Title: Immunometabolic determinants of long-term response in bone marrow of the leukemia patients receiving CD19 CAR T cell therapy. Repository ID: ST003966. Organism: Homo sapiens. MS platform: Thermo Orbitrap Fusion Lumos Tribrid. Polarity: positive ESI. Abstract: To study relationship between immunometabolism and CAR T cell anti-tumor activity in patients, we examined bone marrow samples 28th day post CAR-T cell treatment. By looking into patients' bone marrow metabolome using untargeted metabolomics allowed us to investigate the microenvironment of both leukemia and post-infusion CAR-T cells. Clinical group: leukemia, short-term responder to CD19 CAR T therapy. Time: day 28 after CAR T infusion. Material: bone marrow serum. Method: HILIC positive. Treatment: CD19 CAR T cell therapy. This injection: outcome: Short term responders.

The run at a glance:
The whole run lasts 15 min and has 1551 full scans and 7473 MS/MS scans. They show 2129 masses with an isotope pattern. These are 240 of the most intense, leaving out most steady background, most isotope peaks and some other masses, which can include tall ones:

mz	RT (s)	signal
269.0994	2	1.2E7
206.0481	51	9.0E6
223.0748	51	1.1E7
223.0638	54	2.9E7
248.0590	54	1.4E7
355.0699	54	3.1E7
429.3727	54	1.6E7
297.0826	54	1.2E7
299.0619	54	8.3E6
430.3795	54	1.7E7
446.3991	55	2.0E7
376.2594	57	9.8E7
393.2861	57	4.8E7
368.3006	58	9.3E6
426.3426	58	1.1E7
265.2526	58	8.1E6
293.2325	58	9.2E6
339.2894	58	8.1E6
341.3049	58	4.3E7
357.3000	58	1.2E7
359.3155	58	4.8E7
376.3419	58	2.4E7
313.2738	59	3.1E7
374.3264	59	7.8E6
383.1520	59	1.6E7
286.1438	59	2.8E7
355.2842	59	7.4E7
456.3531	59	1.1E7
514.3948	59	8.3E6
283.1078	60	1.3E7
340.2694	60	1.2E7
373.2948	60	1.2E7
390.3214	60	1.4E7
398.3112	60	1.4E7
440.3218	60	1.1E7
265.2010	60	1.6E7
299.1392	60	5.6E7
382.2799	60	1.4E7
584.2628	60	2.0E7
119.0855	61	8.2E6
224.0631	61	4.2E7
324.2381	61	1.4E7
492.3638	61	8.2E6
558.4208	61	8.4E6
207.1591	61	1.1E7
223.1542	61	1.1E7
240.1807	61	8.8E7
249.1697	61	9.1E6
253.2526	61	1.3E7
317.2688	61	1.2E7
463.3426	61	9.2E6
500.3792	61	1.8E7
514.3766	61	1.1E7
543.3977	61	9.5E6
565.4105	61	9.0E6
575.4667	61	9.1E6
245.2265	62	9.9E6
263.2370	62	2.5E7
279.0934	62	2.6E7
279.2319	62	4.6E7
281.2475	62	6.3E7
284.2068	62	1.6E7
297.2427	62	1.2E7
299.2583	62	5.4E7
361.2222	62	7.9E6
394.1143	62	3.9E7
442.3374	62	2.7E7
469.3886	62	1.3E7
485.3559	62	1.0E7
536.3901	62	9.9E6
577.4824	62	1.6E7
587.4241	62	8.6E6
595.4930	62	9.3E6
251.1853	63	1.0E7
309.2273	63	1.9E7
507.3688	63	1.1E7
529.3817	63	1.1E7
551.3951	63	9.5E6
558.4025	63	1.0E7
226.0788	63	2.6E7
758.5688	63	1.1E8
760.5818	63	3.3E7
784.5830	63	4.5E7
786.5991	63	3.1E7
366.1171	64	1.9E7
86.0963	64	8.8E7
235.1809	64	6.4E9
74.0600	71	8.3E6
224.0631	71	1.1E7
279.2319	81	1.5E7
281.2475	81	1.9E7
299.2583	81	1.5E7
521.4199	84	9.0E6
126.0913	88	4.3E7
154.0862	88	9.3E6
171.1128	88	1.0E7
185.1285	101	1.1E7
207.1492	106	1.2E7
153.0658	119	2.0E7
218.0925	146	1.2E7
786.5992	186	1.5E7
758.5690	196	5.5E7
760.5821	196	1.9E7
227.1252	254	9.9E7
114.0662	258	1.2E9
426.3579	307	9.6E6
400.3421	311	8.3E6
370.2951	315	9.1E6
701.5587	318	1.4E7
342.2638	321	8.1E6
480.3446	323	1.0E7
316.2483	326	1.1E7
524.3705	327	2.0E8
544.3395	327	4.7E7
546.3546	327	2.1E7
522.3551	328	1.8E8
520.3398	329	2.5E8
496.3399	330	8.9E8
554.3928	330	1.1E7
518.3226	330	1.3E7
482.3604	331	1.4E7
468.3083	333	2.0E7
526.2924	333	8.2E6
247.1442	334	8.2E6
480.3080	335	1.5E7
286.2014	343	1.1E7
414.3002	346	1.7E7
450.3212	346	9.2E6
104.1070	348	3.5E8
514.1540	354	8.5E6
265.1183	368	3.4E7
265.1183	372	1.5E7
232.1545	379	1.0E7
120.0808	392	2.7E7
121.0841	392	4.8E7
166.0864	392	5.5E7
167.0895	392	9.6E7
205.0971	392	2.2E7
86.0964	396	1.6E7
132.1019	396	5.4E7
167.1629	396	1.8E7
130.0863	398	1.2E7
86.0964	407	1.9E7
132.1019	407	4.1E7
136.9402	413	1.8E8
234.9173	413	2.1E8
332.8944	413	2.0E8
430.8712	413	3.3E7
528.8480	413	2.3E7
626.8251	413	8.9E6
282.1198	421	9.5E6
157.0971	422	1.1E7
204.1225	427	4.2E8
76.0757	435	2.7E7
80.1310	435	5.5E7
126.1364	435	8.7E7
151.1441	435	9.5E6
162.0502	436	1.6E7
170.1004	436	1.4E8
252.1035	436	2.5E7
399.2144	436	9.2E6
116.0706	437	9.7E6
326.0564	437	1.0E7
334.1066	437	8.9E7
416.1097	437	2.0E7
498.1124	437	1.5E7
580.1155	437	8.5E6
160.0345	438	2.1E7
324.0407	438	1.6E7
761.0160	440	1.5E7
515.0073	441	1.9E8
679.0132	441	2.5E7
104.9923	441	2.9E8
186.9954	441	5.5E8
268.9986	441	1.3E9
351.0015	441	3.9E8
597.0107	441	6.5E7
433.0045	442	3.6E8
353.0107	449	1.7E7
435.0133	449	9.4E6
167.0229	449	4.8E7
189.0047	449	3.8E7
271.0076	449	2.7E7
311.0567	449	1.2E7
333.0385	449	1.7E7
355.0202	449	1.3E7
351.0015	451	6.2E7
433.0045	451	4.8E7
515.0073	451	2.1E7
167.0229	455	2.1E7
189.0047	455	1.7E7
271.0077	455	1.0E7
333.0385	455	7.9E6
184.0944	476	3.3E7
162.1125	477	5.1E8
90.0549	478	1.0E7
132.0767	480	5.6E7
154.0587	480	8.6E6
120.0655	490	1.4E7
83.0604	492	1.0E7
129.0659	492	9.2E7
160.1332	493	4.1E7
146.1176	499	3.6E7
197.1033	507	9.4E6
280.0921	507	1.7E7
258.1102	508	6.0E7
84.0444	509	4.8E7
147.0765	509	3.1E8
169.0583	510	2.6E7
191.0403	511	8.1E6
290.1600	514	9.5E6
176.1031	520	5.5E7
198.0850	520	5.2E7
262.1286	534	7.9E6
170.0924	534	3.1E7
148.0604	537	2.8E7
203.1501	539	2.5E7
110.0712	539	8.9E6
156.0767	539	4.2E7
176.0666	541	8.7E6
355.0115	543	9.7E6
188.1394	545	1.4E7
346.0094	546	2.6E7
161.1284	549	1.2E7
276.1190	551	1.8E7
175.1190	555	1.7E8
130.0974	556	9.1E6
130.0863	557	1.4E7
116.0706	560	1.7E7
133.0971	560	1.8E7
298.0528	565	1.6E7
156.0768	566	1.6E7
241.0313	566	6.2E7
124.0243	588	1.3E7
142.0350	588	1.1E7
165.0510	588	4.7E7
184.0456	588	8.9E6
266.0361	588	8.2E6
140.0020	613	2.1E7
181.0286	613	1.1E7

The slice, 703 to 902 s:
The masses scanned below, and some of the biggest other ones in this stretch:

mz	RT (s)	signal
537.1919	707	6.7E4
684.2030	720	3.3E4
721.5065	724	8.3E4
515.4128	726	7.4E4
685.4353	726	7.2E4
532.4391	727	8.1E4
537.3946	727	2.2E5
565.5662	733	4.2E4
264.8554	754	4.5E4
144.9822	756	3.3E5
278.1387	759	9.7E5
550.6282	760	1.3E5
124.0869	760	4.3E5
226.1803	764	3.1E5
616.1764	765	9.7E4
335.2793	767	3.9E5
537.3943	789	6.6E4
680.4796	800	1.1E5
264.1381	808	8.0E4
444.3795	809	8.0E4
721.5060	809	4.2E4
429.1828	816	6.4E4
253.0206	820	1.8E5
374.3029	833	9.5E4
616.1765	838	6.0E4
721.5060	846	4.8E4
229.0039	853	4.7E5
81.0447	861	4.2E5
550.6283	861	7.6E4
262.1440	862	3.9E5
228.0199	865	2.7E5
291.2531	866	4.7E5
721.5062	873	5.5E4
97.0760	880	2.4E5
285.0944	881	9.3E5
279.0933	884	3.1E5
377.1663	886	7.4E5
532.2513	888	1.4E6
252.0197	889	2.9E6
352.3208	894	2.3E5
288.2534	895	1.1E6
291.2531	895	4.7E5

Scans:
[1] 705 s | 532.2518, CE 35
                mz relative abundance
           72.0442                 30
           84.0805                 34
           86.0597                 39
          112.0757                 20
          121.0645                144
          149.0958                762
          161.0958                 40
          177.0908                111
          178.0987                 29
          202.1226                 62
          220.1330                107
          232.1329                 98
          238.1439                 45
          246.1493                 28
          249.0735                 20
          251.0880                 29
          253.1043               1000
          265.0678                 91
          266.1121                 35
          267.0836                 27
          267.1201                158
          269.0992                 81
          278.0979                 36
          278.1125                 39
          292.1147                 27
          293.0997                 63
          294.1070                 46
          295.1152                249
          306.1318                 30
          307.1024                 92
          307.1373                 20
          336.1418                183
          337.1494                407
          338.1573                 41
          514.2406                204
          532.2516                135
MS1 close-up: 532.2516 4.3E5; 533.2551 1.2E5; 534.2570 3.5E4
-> Losses from the precursor: H2O to 514.2406. Fragments with one fitting formula: 149.0958 C10H13O+, 121.0645 C8H9O+. Formula: undetermined. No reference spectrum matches.

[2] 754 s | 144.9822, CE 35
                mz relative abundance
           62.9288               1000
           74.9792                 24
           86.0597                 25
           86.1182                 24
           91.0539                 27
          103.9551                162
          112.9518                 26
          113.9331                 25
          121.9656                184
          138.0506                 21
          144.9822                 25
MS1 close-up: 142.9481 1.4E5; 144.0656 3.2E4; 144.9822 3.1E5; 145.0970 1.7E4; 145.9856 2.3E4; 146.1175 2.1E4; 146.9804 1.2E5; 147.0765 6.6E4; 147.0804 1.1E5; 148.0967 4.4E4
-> Likely inorganic or metal-containing ion. (p = 0.80)

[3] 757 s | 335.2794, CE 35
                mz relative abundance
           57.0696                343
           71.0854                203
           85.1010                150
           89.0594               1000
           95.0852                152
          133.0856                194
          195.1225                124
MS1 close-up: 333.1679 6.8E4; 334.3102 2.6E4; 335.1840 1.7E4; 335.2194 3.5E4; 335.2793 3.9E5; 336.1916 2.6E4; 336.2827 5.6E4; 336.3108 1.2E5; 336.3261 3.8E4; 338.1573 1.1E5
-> Composition C18H39O5+; not identified further. (p = 1.00). Class: Organooxygen compounds.
Annotated peaks:
- 195.1225 C8H19O5+ (C10H20 lost)
- 95.0852 C7H11+
- 85.1010 C6H13+
- 71.0854 C5H11+
- 57.0696 C4H9+

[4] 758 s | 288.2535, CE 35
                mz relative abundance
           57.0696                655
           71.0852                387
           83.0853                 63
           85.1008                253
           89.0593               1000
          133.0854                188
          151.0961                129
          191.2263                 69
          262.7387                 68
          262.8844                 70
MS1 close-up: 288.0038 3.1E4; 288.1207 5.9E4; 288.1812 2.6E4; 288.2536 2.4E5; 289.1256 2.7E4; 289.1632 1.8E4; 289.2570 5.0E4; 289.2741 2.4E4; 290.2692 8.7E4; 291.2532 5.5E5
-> Composition C16H34NO3+; not identified further. (p = 0.99).
Annotated peaks:
- 85.1008 C6H13+
- 83.0853 C6H11+
- 71.0852 C5H11+
- 57.0696 C4H9+

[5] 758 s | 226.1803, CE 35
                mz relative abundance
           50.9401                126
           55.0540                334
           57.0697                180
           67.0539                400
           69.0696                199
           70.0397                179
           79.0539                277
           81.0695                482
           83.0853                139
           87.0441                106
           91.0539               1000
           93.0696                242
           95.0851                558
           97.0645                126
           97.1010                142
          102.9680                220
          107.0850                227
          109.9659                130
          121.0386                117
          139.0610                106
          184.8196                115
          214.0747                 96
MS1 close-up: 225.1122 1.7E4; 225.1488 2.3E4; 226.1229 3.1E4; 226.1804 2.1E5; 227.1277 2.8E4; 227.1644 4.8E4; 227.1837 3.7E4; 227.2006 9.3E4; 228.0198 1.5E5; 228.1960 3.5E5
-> Composition C13H24NO2+; not identified further. (p = 0.94).
Annotated peaks:
- 107.0850 C8H11+ (C5H13NO2 lost)
- 97.1010 C7H13+ (C6H11NO2 lost)
- 97.0645 C6H9O+ (C7H15NO lost)
- 95.0851 C7H11+ (C6H13NO2 lost)
- 93.0696 C7H9+ (C6H15NO2 lost)
- 91.0539 C7H7+
- 87.0441 C4H7O2+ (C9H17N lost)
- 83.0853 C6H11+ (C7H13NO2 lost)
- 81.0695 C6H9+ (C7H15NO2 lost)
- 79.0539 C6H7+ (C7H17NO2 lost)
- 69.0696 C5H9+ (C8H15NO2 lost)
- 67.0539 C5H7+ (C8H17NO2 lost)
- 57.0697 C4H9+ (C9H15NO2 lost)
- 55.0540 C4H7+ (C9H17NO2 lost)

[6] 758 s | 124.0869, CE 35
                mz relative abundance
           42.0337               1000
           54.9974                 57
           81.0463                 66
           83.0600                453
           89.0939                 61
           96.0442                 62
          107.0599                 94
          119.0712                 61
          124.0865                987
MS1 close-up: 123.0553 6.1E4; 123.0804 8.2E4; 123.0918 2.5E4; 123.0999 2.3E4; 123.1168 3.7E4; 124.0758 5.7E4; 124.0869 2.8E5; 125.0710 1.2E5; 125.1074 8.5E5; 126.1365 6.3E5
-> Composition C6H10N3+; not identified further. (p = 1.00).
Annotated peaks:
- 124.0865 C6H10N3+ (precursor)
- 107.0599 C6H7N2+ (NH3 lost)
- 83.0600 C4H7N2+ (C2H3N lost)
- 42.0337 C2H4N+ (C4H6N2 lost)

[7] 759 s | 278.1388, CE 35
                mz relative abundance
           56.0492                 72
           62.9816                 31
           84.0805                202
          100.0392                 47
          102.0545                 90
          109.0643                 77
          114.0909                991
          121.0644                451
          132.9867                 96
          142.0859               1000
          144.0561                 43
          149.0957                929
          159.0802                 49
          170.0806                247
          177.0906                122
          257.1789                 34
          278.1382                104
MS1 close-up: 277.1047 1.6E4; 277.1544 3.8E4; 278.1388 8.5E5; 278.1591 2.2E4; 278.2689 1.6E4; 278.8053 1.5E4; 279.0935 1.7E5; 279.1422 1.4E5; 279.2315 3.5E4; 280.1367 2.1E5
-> Composition C15H20NO4+; not identified further. (p = 0.99). Class: Carboxylic acids and derivatives.
Annotated peaks:
- 278.1382 C15H20NO4+ (precursor)
- 177.0906 C11H13O2+ (C4H7NO2 lost)
- 170.0806 C8H12NO3+ (C7H8O lost)
- 159.0802 C11H11O+ (C4H9NO3 lost)
- 149.0957 C10H13O+ (C5H7NO3 lost)
- 142.0859 C7H12NO2+ (C8H8O2 lost)
- 121.0644 C8H9O+ (C7H11NO3 lost)
- 114.0909 C6H12NO+ (C9H8O3 lost)
- 109.0643 C7H9O+ (C8H11NO3 lost)
- 102.0545 C4H8NO2+ (C11H12O2 lost)
- 100.0392 C4H6NO2+ (C11H14O2 lost)
- 84.0805 C5H10N+ (C10H10O4 lost)
- 56.0492 C3H6N+

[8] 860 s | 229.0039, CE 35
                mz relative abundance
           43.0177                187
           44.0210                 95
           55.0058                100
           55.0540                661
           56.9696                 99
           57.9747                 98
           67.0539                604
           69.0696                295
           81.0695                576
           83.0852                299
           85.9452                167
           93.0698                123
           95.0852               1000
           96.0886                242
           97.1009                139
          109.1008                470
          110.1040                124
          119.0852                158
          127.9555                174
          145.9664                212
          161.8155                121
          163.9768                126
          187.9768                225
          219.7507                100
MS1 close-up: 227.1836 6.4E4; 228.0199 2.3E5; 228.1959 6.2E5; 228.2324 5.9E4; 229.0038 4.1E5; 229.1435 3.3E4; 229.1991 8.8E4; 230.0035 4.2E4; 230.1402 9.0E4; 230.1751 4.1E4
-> Formula: undetermined. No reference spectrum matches.

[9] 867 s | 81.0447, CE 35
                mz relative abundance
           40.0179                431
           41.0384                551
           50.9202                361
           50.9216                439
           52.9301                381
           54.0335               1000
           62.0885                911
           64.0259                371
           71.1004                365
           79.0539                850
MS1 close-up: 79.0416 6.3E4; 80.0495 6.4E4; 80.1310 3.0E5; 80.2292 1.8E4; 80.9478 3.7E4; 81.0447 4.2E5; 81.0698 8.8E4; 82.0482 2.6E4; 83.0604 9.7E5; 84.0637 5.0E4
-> Tentative composition C4H5N2+. Much of the strong signal is not assigned to this ion.

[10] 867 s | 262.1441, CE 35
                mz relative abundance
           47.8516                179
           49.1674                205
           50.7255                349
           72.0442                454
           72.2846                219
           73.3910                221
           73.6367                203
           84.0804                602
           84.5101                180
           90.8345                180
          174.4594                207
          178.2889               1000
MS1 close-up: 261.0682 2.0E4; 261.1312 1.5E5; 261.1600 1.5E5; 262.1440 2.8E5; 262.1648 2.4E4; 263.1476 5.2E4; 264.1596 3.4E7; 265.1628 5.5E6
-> Tentative composition C15H20NO3+. This scan alone may not settle the call. Much of the strong signal is not assigned to this ion.

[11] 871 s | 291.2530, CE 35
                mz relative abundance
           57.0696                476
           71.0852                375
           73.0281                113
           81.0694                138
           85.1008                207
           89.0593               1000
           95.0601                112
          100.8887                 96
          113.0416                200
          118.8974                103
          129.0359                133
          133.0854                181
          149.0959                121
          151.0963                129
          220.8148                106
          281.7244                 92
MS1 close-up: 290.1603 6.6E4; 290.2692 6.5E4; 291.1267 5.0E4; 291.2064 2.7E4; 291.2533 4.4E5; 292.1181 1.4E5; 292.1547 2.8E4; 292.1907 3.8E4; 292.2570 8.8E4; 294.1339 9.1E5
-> [M+H]+ of C16H34O4; probably 2-[2-(2-decoxyethoxy)ethoxy]ethanol, CCCCCCCCCCOCCOCCOCCO or a near isomer. (p = 0.71). Class: Organooxygen compounds.
Annotated peaks:
- 151.0963 C6H15O4+ (C10H20 lost)
- 85.1008 C6H13+
- 81.0694 C6H9+
- 73.0281 C3H5O2+
- 71.0852 C5H11+
- 57.0696 C4H9+

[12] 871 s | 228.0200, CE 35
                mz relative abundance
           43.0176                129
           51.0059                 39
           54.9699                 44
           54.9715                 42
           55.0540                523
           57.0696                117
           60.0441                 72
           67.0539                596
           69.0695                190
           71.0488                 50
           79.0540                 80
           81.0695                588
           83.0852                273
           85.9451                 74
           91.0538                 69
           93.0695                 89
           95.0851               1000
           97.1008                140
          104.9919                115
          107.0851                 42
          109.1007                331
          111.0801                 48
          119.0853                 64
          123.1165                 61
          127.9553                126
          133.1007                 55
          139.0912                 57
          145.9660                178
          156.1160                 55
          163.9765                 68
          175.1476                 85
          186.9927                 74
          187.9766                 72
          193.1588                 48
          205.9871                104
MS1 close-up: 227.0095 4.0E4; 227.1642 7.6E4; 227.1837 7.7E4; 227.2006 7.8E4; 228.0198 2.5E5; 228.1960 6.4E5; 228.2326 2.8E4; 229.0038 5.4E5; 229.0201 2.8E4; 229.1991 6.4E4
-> Formula: undetermined. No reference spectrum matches. The spectrum may be mixed.

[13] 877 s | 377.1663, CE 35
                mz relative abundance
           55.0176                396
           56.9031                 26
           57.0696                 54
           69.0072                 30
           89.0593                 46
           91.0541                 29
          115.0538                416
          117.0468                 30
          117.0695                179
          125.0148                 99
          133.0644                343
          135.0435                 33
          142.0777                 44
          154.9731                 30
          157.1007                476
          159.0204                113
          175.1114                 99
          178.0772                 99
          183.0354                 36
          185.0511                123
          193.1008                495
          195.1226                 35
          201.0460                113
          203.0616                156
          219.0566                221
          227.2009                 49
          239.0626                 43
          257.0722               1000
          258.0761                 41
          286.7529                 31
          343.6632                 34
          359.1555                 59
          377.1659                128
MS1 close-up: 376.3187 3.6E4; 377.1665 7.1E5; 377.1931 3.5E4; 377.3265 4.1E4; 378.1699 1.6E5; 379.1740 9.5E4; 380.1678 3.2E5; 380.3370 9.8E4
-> Tentative composition C24H26O2P+.

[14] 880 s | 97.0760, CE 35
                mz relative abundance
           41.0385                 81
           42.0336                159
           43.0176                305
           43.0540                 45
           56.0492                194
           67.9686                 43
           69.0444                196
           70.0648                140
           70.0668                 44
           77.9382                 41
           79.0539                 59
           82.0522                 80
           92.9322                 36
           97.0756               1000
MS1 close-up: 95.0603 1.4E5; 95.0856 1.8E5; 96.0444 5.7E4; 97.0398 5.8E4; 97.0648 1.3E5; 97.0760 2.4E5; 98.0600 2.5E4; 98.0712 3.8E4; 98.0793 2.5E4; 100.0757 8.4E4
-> Composition C5H9N2+; not identified further. (p = 1.00).
Annotated peaks:
- 97.0756 C5H9N2+ (precursor)
- 70.0648 C4H8N+ (HCN lost)
- 69.0444 C3H5N2+ (C2H4 lost)
- 56.0492 C3H6N+ (C2H3N lost)
- 43.0540 C3H7+ (C2H2N2 lost)
- 42.0336 C2H4N+ (C3H5N lost)
- 41.0385 C3H5+ (C2H4N2 lost)

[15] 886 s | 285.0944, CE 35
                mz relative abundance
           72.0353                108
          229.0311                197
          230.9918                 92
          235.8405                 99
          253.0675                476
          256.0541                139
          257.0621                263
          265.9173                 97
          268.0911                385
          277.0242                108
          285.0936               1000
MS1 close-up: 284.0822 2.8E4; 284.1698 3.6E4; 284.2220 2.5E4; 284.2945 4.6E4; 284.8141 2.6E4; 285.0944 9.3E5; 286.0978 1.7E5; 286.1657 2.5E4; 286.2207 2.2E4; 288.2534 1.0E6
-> Losses from the precursor: C2H4 to 257.0621, CH4O to 253.0675, C4H8 to 229.0311. Candidate ion formulas, none certain: C17H17O2S+ 0.68; C11H18NaO7+ 0.26. The first would be C17H16O2S as [M+H]+. If C17H17O2S+: fragments: 257.0621 C15H13O2S+, 253.0675 C16H13OS+, 229.0311 C13H9O2S+. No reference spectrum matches.

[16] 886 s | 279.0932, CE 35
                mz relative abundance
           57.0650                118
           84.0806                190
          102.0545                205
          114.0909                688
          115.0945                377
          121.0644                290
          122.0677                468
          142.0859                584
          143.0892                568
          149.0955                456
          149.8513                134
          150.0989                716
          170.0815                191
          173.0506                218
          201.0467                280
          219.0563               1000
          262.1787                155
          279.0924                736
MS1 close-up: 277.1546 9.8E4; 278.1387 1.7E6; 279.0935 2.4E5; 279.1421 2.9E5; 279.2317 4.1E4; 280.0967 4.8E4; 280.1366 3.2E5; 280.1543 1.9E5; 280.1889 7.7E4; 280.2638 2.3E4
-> Fragments with one fitting formula: 142.0859 C7H12NO2+, 121.0644 C8H9O+, 114.0909 C6H12NO+, 102.0545 C4H8NO2+, 84.0806 C5H10N+. Often a marker: 84.0806 (lysine or pipecolate immonium); isomers are possible. Formula: undetermined. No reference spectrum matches. The spectrum may be mixed.

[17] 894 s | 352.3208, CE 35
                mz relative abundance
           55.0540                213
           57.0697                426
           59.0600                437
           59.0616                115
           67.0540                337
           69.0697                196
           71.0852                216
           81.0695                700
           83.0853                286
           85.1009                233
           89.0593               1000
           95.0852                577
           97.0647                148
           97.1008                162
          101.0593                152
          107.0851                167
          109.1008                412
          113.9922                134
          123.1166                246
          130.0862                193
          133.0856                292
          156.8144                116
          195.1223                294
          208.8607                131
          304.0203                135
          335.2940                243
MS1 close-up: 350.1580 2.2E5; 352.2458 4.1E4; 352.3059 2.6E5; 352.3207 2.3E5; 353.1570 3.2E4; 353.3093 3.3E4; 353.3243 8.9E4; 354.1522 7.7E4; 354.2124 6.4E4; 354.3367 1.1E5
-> C22H42NO2+; most likely C22H38O2 as [M+NH4]+. No structure assigned. (p = 0.71) The spectrum may be mixed.
Annotated peaks:
- 335.2940 C22H39O2+ (NH3 lost)
- 123.1166 C9H15+
- 109.1008 C8H13+
- 107.0851 C8H11+
- 101.0593 C5H9O2+
- 97.1008 C7H13+
- 97.0647 C6H9O+
- 95.0852 C7H11+
- 85.1009 C6H13+
- 83.0853 C6H11+
- 81.0695 C6H9+
- 71.0852 C5H11+
- 69.0697 C5H9+
- 67.0540 C5H7+
- 57.0697 C4H9+
- 55.0540 C4H7+

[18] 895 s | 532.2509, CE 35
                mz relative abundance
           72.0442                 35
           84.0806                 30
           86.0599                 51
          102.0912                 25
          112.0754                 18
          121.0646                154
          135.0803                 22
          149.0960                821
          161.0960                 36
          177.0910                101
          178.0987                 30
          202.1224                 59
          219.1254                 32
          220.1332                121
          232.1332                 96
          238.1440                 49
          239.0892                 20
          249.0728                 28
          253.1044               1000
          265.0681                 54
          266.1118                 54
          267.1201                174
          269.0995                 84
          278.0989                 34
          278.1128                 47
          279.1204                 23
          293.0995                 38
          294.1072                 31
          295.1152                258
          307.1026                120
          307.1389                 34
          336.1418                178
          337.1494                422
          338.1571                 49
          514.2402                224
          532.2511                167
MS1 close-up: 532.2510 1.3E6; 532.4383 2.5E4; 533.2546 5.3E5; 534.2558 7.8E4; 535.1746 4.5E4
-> Fragments with one fitting formula: 149.0960 C10H13O+, 121.0646 C8H9O+, 86.0599 C4H8NO+. Formula: undetermined. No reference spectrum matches.

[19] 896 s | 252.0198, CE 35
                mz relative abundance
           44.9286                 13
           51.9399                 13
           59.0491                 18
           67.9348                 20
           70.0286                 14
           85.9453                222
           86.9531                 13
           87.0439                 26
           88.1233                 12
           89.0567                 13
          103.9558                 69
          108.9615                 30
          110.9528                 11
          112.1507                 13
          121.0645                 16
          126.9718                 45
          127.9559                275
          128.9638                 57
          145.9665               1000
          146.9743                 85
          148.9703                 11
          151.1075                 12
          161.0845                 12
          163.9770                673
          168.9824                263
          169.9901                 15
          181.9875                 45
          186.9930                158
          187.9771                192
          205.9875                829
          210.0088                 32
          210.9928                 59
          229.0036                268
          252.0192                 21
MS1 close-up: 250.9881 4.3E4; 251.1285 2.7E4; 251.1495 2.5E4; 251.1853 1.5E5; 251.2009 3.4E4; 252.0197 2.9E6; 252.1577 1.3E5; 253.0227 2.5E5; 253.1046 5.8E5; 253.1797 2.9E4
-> Likely inorganic or metal-containing ion. (p = 0.80)

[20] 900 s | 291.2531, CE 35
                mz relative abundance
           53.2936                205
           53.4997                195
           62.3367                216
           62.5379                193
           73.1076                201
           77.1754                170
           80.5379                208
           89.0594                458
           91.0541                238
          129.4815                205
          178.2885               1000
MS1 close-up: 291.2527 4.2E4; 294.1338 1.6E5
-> C16H35O4+; most likely C16H34O4 as [M+H]+. No structure assigned. Much of the strong signal is not assigned to this ion.

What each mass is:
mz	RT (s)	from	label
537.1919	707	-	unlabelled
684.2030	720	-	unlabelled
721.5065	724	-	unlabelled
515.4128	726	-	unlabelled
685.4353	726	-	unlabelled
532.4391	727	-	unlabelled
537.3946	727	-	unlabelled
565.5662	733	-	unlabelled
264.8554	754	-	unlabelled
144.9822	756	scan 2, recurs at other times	probably an inorganic or metal-containing ion (perhaps background, or a peak's tail)
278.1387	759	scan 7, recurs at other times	C15H20NO4+ (perhaps background, or a peak's tail)
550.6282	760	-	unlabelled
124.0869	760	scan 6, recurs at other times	C6H10N3+ (perhaps background, or a peak's tail)
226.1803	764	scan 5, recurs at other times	C13H24NO2+ (perhaps background, or a peak's tail)
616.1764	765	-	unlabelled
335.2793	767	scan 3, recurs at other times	C18H39O5+ (perhaps background, or a peak's tail)
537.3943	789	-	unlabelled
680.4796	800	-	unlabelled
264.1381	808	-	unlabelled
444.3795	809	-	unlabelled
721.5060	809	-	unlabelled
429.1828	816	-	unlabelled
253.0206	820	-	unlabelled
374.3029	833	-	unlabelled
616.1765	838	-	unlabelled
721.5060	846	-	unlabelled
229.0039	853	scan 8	unlabelled
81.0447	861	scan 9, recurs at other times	tentatively C4H5N2+ (the spectrum may be mixed) (perhaps background, or a peak's tail)
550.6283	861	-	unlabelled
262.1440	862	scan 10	tentatively C15H20NO3+ (the spectrum may be mixed)
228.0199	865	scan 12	unlabelled
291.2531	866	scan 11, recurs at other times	likely 2-[2-(2-decoxyethoxy)ethoxy]ethanol or an isomer, C16H34O4 [M+H]+, usually a lab contaminant (perhaps background, or a peak's tail)
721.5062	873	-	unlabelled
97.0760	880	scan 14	C5H9N2+
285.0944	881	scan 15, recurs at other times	unlabelled (perhaps background, or a peak's tail)
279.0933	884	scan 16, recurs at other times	unlabelled (perhaps background, or a peak's tail)
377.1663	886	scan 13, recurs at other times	tentatively C24H26O2P+ (perhaps background, or a peak's tail)
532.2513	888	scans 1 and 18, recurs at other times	unlabelled (perhaps background, or a peak's tail)
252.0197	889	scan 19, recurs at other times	probably an inorganic or metal-containing ion (perhaps background, or a peak's tail)
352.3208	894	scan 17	probably C22H38O2 [M+NH4]+ (the spectrum may be mixed)
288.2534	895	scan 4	C16H34NO3+
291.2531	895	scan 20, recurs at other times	probably C16H34O4 [M+H]+ (the spectrum may be mixed) (perhaps background, or a peak's tail)